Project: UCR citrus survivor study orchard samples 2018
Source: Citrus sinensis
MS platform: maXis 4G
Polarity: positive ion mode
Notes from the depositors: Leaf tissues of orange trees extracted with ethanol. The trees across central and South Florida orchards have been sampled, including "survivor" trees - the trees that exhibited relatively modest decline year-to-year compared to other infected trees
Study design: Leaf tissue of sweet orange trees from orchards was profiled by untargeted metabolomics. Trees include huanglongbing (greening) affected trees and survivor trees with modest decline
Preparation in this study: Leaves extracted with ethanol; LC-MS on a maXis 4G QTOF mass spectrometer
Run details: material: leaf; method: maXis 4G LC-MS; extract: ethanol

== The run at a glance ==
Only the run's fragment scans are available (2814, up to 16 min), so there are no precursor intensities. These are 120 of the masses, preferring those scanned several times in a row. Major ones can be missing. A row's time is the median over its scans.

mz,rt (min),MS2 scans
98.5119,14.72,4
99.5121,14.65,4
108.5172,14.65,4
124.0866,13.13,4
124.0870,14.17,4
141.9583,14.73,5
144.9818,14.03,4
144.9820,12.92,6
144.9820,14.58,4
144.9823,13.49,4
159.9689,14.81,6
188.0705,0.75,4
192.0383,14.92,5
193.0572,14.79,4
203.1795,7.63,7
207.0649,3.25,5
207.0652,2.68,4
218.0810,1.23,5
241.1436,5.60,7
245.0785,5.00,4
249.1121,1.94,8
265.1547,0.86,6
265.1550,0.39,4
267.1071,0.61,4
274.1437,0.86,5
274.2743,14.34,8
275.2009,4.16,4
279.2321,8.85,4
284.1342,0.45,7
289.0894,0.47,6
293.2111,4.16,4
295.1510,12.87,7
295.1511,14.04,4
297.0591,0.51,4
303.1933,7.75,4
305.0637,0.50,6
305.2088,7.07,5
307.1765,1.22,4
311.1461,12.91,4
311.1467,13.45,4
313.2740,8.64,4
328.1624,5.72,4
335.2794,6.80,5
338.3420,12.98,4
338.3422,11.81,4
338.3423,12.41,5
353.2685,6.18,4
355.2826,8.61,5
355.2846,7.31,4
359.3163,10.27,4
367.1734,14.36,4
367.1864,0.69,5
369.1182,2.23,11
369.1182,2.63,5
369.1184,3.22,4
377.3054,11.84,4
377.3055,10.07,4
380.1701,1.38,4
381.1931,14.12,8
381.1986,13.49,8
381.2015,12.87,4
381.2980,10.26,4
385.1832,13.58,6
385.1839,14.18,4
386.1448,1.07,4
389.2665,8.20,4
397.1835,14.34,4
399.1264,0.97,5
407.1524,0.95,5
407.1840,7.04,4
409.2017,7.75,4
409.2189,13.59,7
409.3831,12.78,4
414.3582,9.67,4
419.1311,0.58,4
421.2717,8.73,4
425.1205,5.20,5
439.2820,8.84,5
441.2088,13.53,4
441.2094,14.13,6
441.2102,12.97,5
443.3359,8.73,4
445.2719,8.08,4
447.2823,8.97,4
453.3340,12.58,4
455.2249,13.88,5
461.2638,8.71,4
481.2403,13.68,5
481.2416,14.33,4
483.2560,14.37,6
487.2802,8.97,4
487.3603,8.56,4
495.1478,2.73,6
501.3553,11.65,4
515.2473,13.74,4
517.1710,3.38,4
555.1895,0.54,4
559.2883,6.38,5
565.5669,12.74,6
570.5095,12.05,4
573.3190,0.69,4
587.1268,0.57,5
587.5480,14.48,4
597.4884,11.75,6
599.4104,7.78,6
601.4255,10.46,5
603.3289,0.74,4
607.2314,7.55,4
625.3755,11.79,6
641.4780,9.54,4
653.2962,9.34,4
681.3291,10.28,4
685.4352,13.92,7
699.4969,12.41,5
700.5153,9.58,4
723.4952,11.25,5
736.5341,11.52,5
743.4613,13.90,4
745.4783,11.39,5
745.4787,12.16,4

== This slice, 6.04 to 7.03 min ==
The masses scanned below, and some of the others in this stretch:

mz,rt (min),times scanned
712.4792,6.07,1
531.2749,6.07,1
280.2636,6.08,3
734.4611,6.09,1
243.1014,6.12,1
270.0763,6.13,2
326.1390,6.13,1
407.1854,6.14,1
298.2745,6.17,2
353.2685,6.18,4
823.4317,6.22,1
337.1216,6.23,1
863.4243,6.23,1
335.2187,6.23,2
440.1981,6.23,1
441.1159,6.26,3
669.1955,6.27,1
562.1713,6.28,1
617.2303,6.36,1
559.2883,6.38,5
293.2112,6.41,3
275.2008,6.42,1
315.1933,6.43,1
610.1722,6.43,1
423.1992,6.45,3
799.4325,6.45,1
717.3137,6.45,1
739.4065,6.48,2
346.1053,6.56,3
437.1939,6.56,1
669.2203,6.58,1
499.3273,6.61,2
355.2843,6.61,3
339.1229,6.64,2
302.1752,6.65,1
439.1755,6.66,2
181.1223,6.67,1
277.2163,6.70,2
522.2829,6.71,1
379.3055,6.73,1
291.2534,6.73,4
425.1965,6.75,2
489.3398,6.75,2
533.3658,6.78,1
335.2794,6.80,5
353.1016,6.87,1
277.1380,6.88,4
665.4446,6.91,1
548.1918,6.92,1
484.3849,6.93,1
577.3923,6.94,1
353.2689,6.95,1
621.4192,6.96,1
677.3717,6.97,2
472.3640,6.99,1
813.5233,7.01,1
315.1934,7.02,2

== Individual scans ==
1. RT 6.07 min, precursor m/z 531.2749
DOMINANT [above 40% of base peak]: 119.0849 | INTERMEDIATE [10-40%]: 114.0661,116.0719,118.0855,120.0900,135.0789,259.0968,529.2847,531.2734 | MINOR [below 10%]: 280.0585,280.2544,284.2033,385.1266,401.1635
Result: Ion formula probably C34H35N4O2+.
Peak formulas, by exact mass:
m/z 531.2734 C34H35N4O2+ (precursor)
m/z 401.1635 C28H21N2O+
m/z 259.0968 C16H11N4+
m/z 135.0789 C7H9N3+•
m/z 119.0849 C9H11+
m/z 118.0855 C5H12NO2+
m/z 114.0661 C4H8N3O+

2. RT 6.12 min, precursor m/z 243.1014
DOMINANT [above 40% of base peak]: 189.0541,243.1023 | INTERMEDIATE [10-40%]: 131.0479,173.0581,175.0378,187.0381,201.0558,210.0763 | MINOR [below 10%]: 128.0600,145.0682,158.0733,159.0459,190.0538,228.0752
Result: Composition C15H15O3+; not identified further. Likely class: Coumarins and derivatives.
Peak formulas, by exact mass:
m/z 243.1023 C15H15O3+ (precursor)
m/z 189.0541 C11H9O3+
m/z 187.0381 C11H7O3+
m/z 175.0378 C10H7O3+
Possible structures for C15H16O4 [M+H-H2O]+ (probability):
Auraptenol, C=C(C)C(O)Cc1c(OC)ccc2ccc(=O)oc12: 21%
Micromarin F, COc1ccc2ccc(=O)oc2c1CC=C(C)CO: 3%
none of these: 76%

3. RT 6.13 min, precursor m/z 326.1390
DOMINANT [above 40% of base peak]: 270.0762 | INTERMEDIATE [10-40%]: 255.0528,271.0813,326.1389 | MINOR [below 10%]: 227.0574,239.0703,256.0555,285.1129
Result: Composition C19H20NO4+; not identified further.
Peak formulas, by exact mass:
m/z 326.1389 C19H20NO4+ (precursor)
m/z 270.0762 C15H12NO4+
m/z 255.0528 C14H9NO4+•

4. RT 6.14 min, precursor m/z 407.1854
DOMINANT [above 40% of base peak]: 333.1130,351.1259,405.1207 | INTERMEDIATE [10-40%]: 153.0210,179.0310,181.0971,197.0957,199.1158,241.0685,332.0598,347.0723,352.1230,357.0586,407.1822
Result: Ion formula probably C25H27O5+.

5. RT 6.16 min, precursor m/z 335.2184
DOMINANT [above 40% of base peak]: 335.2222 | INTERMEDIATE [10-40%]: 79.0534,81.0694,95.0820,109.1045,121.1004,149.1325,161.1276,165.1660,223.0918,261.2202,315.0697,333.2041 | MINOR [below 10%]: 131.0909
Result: Fragments with one fitting formula: 149.1325 C11H17+, 121.1004 C9H13+, 81.0694 C6H9+, 79.0534 C6H7+.

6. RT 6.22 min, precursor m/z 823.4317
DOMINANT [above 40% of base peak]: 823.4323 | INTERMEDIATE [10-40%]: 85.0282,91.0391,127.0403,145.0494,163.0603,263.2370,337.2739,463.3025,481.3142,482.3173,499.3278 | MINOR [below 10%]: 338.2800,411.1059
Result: Ion formula probably C39H67O18+.
Peak formulas, by exact mass:
m/z 823.4323 C39H67O18+ (precursor)
m/z 499.3278 C27H47O8+
m/z 481.3142 C27H45O7+
m/z 411.1059 C22H19O8+
m/z 337.2739 C21H37O3+
m/z 263.2370 C18H31O+
m/z 163.0603 C6H11O5+
m/z 145.0494 C6H9O4+
m/z 91.0391 C3H7O3+
m/z 85.0282 C4H5O2+

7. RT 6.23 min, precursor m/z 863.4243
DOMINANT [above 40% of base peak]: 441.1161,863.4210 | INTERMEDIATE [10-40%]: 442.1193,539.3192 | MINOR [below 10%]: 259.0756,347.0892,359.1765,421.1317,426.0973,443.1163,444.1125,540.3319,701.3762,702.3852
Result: Ion formula probably C39H68NaO19+. A better scan would help confirm this.
Peak formulas, by exact mass:
m/z 863.4210 C39H68NaO19+ (precursor)
m/z 539.3192 C27H48NaO9+
m/z 259.0756 C18H11O2+

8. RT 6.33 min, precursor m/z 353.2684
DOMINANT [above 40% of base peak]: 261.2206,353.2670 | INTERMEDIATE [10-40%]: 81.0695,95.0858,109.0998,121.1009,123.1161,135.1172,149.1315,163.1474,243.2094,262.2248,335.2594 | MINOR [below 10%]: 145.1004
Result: Composition C21H37O4+; not identified further.
Peak formulas, by exact mass:
m/z 353.2670 C21H37O4+ (precursor)
m/z 261.2206 C18H29O+
m/z 243.2094 C18H27+
m/z 163.1474 C12H19+
m/z 149.1315 C11H17+
m/z 145.1004 C11H13+
m/z 135.1172 C10H15+
m/z 123.1161 C9H15+
m/z 121.1009 C9H13+
m/z 95.0858 C7H11+
m/z 81.0695 C6H9+

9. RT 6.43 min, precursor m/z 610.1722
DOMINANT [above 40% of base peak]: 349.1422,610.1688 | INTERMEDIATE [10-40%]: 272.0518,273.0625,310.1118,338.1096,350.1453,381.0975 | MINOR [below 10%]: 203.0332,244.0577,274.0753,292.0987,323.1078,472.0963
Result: Ion formula probably C34H28NO10+.
Peak formulas, by exact mass:
m/z 610.1688 C34H28NO10+ (precursor)
m/z 381.0975 C21H17O7+
m/z 349.1422 C22H21O4+
m/z 338.1096 C27H14+•
m/z 273.0625 C14H11NO5+•
m/z 272.0518 C11H12O8+•
m/z 203.0332 C11H7O4+

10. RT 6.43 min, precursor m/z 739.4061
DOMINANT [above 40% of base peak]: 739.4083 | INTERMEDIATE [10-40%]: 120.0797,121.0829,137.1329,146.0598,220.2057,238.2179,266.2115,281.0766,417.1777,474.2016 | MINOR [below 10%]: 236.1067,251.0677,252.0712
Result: Fragments with one fitting formula: 137.1329 C10H17+.

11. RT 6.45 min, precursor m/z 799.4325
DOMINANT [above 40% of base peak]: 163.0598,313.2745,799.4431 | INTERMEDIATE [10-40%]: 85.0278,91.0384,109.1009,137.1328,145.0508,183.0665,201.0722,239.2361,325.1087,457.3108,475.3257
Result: Losses from the precursor: C12H20O10 to 475.3257. Fragments with one fitting formula: 145.0508 C7H5N4+, 137.1328 C10H17+, 109.1009 C8H13+, 91.0384 C3H7O3+, 85.0278 C4H5O2+.

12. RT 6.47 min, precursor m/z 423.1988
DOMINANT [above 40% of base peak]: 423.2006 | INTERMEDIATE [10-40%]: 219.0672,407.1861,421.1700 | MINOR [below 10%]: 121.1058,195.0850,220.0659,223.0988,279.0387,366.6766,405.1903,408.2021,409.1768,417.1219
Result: Ion formula probably C20H32NaO8+. A better scan would help confirm this.

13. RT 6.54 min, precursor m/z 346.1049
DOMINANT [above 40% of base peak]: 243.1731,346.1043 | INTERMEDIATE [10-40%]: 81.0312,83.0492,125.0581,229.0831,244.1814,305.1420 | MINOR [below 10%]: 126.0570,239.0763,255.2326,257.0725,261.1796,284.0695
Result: Ion formula probably C19H17NNaO4+. This ion alone may not settle the call.

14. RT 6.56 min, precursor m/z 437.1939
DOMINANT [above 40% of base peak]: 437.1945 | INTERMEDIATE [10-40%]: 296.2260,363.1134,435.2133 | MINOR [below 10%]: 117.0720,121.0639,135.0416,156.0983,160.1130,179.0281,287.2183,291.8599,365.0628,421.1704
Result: Ion formula probably C24H30NaO6+. A better scan would help confirm this.

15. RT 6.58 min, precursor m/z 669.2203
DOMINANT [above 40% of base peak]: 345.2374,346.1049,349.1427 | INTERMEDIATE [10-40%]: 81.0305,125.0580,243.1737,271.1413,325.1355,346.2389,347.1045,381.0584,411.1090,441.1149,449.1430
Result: Composition C38H34N2NaO8+; not identified further. A better scan would help confirm this.
Peak formulas, by exact mass:
m/z 449.1430 C23H24NNaO7+•
m/z 411.1090 C26H16N2NaO2+
m/z 349.1427 C22H21O4+
m/z 347.1045 C23H16NaO2+
m/z 346.1049 C19H17NNaO4+
m/z 271.1413 C14H20N2NaO2+
m/z 243.1737 C17H23O+
m/z 125.0580 C5H10NaO2+
m/z 81.0305 C3H6NaO+

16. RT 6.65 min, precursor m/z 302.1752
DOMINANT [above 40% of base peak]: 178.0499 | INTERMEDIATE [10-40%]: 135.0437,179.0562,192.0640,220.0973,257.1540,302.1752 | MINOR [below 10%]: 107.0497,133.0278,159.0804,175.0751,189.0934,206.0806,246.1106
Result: Likely formula C18H23NO3 ([M+H]+, ion C18H24NO3+).
Peak formulas, by exact mass:
m/z 302.1752 C18H24NO3+ (precursor)
m/z 257.1540 C17H21O2+
m/z 220.0973 C12H14NO3+
m/z 206.0806 C11H12NO3+
m/z 178.0499 C9H8NO3+
m/z 175.0751 C11H11O2+
m/z 159.0804 C11H11O+
m/z 135.0437 C8H7O2+
m/z 133.0278 C8H5O2+
m/z 107.0497 C7H7O+

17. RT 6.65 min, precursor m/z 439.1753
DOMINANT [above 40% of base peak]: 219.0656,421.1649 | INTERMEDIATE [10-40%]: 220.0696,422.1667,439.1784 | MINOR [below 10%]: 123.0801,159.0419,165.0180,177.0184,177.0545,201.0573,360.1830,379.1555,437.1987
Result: Likely formula C25H26O7 ([M+H]+, ion C25H27O7+).
Peak formulas, by exact mass:
m/z 439.1784 C25H27O7+ (precursor)
m/z 421.1649 C25H25O6+
m/z 219.0656 C12H11O4+
m/z 177.0545 C10H9O3+
m/z 177.0184 C9H5O4+

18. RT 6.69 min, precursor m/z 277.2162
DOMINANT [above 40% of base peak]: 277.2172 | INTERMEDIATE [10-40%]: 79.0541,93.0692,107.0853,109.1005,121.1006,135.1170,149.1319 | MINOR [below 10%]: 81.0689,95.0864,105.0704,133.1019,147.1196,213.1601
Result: Composition C18H29O2+; not identified further.
Peak formulas, by exact mass:
m/z 277.2172 C18H29O2+ (precursor)
m/z 149.1319 C11H17+
m/z 135.1170 C10H15+
m/z 133.1019 C10H13+
m/z 121.1006 C9H13+
m/z 109.1005 C8H13+
m/z 107.0853 C8H11+
m/z 105.0704 C8H9+
m/z 95.0864 C7H11+
m/z 93.0692 C7H9+
m/z 81.0689 C6H9+
m/z 79.0541 C6H7+

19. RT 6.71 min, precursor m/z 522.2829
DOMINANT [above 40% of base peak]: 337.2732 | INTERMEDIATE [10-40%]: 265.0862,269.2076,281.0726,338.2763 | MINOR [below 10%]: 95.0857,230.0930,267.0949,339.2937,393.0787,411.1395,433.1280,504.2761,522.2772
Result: Ion formula probably C24H45NO9P+. A better scan would help confirm this.
Peak formulas, by exact mass:
m/z 522.2772 C24H45NO9P+ (precursor)
m/z 337.2732 C21H37O3+
m/z 265.0862 C17H13O3+
m/z 230.0930 C10H17NO3P+
m/z 95.0857 C7H11+

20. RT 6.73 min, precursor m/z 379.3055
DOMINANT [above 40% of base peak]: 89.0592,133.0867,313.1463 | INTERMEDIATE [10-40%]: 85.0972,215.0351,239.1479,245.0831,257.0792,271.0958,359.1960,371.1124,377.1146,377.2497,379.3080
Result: Composition C20H43O6+; not identified further. A better scan would help confirm this. Some main peaks are unassigned, so the spectrum may be mixed.

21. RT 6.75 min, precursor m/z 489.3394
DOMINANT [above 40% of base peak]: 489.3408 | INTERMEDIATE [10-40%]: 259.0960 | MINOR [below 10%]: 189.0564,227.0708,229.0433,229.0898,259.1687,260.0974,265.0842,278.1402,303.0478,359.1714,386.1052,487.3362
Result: Ion formula probably C24H50NaO8+. This ion alone may not settle the call.

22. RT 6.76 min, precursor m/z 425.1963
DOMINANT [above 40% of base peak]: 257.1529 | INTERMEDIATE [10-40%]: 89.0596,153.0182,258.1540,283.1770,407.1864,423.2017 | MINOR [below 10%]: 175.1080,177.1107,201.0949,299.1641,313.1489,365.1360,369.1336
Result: Likely formula C25H28O6 ([M+H]+, ion C25H29O6+). A better scan would help confirm this.
Peak formulas, by exact mass:
m/z 407.1864 C25H27O5+
m/z 369.1336 C21H21O6+
m/z 299.1641 C19H23O3+
m/z 257.1529 C17H21O2+
m/z 153.0182 C7H5O4+
Possible structures for C25H28O6 [M+H]+ (probability):
Sigmoidin A, CC(C)=CCc1cc(C2CC(=O)c3c(O)cc(O)cc3O2)c(CC=C(C)C)c(O)c1O: 36%
CC(C)=CCc1c(CCC(=O)c2c(O)cc(O)cc2O)cc2c(c1O)OC(C)(C)C=C2 (in silico): 3%
none of these: 61%

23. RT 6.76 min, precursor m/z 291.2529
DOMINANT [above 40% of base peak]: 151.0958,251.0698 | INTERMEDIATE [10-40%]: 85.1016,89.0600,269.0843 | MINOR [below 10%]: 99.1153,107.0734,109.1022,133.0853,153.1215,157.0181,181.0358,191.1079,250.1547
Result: Likely formula C16H34O4 ([M+H]+, ion C16H35O4+). Some main peaks are unassigned, so the spectrum may be mixed.

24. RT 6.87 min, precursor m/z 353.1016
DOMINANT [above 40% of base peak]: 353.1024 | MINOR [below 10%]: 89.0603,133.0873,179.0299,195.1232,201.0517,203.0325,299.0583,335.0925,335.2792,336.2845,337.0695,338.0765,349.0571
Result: Ion formula probably C20H17O6+.

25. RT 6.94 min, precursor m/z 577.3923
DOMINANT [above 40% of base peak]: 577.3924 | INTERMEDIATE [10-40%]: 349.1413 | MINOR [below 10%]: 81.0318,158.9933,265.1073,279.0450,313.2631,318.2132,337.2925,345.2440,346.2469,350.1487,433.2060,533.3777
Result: Ion formula probably C28H58NaO10+. This ion alone may not settle the call.

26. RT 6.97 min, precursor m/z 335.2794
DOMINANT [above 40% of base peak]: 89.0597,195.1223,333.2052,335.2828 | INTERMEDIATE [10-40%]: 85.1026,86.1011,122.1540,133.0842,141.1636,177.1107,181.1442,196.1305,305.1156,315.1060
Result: Fragments with one fitting formula: 141.1636 C10H21+, 89.0597 C4H9O2+.

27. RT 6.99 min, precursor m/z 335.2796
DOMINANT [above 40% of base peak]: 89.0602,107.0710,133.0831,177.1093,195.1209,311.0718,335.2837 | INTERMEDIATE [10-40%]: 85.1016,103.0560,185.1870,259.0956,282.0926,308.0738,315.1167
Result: Fragments with one fitting formula: 89.0602 C4H9O2+, 85.1016 C6H13+.

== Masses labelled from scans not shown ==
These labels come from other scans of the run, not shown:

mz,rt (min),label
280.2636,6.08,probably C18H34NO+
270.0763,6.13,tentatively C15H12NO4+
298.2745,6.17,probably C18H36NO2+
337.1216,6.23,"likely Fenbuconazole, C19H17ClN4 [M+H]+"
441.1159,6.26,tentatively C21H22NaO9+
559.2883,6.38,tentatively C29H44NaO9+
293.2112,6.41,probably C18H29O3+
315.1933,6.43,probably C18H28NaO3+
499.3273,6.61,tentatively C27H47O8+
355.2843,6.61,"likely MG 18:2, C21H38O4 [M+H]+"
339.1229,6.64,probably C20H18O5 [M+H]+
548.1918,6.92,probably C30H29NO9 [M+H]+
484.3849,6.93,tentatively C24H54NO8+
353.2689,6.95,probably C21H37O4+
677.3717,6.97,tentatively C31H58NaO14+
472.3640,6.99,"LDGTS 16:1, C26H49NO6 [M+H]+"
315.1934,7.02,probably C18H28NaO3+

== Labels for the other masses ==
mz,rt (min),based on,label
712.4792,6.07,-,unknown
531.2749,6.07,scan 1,tentatively C34H35N4O2+
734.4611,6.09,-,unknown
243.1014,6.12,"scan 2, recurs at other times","C15H15O3+ (perhaps background, or a peak's tail)"
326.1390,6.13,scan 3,C19H20NO4+
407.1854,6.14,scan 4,tentatively C25H27O5+
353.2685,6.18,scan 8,C21H37O4+
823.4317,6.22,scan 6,tentatively C39H67O18+
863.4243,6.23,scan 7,tentatively C39H68NaO19+
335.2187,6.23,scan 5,unknown
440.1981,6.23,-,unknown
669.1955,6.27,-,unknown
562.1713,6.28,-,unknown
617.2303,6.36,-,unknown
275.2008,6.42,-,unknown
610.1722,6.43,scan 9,tentatively C34H28NO10+
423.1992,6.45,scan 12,tentatively C20H32NaO8+
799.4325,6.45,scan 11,unknown
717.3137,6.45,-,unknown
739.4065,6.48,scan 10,unknown
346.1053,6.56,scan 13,tentatively C19H17NNaO4+
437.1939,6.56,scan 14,tentatively C24H30NaO6+
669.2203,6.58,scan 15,probably C38H34N2NaO8+
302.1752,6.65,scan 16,probably C18H23NO3 [M+H]+
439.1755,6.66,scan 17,probably C25H26O7 [M+H]+
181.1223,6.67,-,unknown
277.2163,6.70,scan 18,C18H29O2+
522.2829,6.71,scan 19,tentatively C24H45NO9P+
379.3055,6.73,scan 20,probably C20H43O6+ (the spectrum may be mixed)
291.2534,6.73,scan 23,probably C16H34O4 [M+H]+ (the spectrum may be mixed)
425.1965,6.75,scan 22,probably C25H28O6 [M+H]+
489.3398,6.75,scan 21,"tentatively C24H50NaO8+, in a PEG-type series, so probably a contaminant"
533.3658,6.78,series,"probably a PEG-type polymer or detergent, in a series with steps of C2H4O"
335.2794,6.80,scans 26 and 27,unknown
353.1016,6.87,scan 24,tentatively C20H17O6+
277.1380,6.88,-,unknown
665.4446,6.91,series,"probably a PEG-type polymer or detergent, in a series with steps of C2H4O"
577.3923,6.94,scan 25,"tentatively C28H58NaO10+, in a PEG-type series, so probably a contaminant"
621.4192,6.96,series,"probably a PEG-type polymer or detergent, in a series with steps of C2H4O"
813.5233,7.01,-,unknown